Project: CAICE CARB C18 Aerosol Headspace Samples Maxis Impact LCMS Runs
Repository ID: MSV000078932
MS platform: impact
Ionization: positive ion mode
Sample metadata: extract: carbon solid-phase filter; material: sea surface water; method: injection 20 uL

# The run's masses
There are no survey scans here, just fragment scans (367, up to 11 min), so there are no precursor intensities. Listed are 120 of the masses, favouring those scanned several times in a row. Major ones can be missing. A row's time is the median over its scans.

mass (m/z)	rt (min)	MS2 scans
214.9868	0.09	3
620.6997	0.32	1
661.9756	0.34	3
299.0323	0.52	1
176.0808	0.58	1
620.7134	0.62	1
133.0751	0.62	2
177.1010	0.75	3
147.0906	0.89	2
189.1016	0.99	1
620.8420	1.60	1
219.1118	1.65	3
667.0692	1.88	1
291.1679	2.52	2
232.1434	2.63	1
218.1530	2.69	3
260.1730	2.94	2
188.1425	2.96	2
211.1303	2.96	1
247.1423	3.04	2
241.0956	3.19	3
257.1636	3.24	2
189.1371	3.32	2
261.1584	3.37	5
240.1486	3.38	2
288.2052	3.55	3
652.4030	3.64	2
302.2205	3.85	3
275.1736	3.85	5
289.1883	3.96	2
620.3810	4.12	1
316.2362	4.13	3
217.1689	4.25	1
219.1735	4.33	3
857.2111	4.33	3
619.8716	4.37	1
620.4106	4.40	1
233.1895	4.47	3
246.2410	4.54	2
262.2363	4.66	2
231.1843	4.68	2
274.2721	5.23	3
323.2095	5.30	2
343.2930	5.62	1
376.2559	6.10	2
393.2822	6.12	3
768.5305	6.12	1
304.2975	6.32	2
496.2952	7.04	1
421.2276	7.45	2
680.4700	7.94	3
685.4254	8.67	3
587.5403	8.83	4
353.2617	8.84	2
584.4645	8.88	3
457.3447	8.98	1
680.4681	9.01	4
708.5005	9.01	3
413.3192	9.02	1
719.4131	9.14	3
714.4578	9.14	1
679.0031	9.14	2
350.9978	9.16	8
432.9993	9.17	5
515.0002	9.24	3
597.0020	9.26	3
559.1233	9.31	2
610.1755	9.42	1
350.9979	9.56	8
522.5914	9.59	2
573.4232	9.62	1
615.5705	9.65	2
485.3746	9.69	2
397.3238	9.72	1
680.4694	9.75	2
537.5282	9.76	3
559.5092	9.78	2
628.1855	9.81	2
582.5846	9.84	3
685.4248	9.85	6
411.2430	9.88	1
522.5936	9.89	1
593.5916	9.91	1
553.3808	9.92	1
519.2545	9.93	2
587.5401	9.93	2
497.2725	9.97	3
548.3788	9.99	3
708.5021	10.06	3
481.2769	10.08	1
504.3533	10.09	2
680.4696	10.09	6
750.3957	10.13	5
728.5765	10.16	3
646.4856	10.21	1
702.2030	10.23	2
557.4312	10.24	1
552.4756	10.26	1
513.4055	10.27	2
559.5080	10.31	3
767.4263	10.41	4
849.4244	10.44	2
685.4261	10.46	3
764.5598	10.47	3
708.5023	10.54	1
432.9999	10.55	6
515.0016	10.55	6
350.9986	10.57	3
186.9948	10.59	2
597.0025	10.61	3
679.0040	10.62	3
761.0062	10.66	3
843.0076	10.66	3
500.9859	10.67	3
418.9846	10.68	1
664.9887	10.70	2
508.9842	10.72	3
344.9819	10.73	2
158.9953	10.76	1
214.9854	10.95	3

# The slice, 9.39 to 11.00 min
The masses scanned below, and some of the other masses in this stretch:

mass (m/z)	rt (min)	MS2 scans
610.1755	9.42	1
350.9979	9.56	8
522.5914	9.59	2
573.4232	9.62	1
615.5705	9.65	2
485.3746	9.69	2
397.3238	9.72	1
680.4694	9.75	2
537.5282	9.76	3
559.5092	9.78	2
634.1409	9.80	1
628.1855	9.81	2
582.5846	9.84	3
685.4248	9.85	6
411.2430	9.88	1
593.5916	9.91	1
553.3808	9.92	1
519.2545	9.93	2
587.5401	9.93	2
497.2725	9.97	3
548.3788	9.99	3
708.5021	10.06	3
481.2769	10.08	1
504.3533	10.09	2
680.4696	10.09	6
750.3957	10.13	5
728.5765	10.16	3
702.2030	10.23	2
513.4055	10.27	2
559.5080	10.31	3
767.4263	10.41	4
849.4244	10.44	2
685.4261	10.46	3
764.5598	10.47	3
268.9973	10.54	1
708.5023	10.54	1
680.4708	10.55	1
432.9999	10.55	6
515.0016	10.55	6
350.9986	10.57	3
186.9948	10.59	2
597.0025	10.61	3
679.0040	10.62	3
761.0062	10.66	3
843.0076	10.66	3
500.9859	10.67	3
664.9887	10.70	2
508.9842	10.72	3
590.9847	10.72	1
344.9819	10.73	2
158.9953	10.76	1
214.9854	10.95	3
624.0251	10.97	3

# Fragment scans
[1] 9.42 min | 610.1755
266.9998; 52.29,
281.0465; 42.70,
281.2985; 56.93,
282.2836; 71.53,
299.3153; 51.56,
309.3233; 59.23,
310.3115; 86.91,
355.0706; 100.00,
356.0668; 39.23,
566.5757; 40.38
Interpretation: Tentative composition C27H32NO15+. Some main peaks are unassigned, so the spectrum may be mixed.

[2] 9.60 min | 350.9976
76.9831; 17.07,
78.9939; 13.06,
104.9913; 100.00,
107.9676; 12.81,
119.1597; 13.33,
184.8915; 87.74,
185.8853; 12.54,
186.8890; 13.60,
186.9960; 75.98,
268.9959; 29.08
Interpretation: Likely salt cluster ion: C8H12O8Na5+. This scan alone may not settle the call. (p = 0.86)

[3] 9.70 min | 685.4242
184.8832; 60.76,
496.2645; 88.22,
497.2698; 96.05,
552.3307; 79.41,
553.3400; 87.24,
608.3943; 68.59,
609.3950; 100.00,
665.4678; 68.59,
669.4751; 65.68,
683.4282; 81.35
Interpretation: Tentative composition C42H63NaO4P+. This ion alone may not settle the call.

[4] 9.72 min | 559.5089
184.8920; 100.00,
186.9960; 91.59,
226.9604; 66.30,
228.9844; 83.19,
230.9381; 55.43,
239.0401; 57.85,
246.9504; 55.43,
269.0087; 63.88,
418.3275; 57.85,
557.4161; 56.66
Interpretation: Tentative composition C34H68N2NaO2+. This ion alone may not settle the call.

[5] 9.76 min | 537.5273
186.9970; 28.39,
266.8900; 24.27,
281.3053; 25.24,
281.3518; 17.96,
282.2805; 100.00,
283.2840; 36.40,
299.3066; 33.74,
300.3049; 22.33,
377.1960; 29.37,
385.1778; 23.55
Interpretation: Tentative composition C34H69N2O2+. This scan alone may not settle the call. Some main peaks are unassigned, so the spectrum may be mixed.

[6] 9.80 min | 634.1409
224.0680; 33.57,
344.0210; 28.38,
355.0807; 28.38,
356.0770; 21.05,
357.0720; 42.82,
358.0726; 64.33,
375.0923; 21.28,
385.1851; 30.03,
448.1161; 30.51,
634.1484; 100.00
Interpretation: Formula candidates: C28H28NO16+, score 0.19.

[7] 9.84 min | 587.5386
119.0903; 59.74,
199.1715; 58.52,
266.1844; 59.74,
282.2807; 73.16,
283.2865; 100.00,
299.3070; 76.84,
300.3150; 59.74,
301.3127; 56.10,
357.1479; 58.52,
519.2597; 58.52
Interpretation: Tentative composition C36H72N2NaO2+. This ion alone may not settle the call.

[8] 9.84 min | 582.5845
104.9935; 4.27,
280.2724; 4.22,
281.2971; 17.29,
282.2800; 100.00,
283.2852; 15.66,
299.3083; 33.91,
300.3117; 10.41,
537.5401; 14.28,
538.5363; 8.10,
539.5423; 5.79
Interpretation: Tentatively N-[2-(hexadecanoylamino)ethyl]octadecanamide, CCCCCCCCCCCCCCCCCC(=O)NCCNC(=O)CCCCCCCCCCCCCCC or a related isomer (C36H72N2O2, [M+NH4]+). This scan alone may not settle the call. (p = 0.51).
Annotated peaks: 280.2724 C17H34N3+; 281.2971 C18H37N2+; 282.2800 C18H36NO+; 299.3083 C18H39N2O+; 537.5401 C34H69N2O2+; 538.5363 C33H68N3O2+

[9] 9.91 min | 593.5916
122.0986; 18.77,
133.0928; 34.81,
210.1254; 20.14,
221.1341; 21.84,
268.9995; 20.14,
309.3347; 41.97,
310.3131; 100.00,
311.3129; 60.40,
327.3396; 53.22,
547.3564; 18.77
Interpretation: Tentative composition C38H77N2O2+. Some main peaks are unassigned, so the spectrum may be mixed.

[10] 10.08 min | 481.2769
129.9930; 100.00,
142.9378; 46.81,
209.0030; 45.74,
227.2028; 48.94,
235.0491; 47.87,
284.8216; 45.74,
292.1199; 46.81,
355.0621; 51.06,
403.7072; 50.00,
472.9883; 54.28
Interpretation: Tentative composition C30H38N2NaO2+. This ion alone may not settle the call.

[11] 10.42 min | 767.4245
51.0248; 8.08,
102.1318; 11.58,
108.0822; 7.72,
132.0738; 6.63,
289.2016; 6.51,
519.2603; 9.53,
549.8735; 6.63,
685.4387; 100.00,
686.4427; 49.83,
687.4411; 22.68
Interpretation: Fragments with one fitting formula: 108.0822 C7H10N+, 51.0248 C4H3+.

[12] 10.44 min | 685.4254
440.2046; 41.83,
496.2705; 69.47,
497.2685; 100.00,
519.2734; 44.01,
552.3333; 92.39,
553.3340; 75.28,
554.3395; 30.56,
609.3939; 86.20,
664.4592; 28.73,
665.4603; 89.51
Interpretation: Tentative composition C42H63NaO4P+. This ion alone may not settle the call.

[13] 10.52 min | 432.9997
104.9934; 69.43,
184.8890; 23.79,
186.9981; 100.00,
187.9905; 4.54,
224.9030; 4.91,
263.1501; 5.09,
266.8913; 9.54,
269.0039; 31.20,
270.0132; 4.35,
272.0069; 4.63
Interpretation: Likely salt cluster ion: C10H15O10Na6+. (p = 0.87)

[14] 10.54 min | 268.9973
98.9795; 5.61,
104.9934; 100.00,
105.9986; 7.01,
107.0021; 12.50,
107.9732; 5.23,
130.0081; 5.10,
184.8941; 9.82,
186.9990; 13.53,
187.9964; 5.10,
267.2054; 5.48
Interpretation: Likely salt cluster ion: C6H9O6Na4+. (p = 0.97)

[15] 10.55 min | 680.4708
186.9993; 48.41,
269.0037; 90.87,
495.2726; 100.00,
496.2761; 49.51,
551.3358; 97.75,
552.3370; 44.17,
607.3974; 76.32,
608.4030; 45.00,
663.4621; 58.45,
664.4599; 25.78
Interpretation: Tentative composition C42H67NO4P+. This scan alone may not settle the call. Some main peaks are unassigned, so the spectrum may be mixed.

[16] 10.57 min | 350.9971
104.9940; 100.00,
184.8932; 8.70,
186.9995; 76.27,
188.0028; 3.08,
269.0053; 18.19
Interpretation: Likely salt cluster ion: C8H12O8Na5+. (p = 0.97)

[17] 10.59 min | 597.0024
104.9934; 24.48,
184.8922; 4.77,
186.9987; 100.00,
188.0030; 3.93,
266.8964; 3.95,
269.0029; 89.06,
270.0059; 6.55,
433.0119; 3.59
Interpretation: Likely salt cluster ion: C14H21O14Na8+. This scan alone may not settle the call. (p = 0.73)

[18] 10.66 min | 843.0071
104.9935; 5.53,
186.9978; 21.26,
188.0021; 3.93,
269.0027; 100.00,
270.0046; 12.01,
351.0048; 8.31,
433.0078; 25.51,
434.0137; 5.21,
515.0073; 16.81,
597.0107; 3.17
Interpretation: Likely salt cluster ion: C20H30O20Na11+. This scan alone may not settle the call. (p = 0.50)

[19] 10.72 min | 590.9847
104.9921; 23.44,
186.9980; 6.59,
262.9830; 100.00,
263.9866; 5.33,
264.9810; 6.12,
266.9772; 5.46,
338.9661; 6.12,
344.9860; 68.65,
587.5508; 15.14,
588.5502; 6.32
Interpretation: Reads as inorganic or metal-containing ion. (p = 0.80)

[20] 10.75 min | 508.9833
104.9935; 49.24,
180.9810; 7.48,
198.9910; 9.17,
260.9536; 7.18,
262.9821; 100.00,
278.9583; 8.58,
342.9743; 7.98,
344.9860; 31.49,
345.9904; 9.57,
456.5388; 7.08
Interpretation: Reads as inorganic or metal-containing ion. This scan alone may not settle the call. (p = 0.78)

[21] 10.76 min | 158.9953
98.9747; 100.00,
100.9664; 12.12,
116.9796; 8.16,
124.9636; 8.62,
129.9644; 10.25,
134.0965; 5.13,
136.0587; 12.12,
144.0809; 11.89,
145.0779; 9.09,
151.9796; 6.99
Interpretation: Precursor loses C2H4O2 to 98.9747. Formula candidates: C5H4ClN2O2+, score 0.22.

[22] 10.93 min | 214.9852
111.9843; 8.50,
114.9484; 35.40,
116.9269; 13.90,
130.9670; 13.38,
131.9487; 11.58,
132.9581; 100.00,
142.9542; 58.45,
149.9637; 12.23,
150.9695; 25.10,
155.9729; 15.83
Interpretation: Reads as inorganic or metal-containing ion. (p = 0.80)

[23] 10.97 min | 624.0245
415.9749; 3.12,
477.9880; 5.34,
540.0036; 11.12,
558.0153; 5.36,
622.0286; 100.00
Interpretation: Reads as inorganic or metal-containing ion. This scan alone may not settle the call. (p = 0.59)

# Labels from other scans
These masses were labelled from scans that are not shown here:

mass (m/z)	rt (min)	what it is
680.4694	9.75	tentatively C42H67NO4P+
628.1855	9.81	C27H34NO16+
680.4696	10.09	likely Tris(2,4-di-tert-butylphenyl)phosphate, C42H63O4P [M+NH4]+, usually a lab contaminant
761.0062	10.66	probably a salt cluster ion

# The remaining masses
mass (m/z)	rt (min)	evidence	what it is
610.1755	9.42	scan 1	tentatively C27H32NO15+ (the spectrum may be mixed)
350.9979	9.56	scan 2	probably a salt cluster ion
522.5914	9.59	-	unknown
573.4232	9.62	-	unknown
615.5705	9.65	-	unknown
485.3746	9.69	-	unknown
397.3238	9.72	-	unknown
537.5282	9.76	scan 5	tentatively C34H69N2O2+ (the spectrum may be mixed)
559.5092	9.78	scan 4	tentatively C34H68N2NaO2+
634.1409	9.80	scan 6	unknown
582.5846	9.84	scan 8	tentatively N-[2-(hexadecanoylamino)ethyl]octadecanamide or an isomer, C36H72N2O2 [M+NH4]+, usually a lab contaminant
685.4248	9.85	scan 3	tentatively C42H63NaO4P+
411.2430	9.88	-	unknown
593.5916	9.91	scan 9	tentatively C38H77N2O2+ (the spectrum may be mixed)
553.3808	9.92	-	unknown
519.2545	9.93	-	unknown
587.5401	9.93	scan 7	tentatively C36H72N2NaO2+
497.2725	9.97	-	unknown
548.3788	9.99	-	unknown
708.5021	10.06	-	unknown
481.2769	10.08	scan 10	tentatively C30H38N2NaO2+
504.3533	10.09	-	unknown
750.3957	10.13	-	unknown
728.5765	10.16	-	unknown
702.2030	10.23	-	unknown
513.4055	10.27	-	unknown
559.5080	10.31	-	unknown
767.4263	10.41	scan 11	unknown
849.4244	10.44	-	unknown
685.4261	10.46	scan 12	tentatively C42H63NaO4P+
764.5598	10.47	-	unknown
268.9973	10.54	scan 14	probably a salt cluster ion
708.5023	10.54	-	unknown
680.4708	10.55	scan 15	tentatively C42H67NO4P+ (the spectrum may be mixed)
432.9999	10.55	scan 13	probably a salt cluster ion
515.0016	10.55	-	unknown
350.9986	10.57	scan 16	probably a salt cluster ion
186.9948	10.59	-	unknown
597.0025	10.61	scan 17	probably a salt cluster ion
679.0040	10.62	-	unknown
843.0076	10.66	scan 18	probably a salt cluster ion
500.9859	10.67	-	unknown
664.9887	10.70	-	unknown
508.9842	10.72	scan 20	probably an inorganic or metal-containing ion
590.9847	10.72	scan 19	probably an inorganic or metal-containing ion
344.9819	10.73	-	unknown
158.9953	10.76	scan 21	unknown
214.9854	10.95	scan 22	probably an inorganic or metal-containing ion
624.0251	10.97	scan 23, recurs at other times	probably an inorganic or metal-containing ion (perhaps background, or a peak's tail)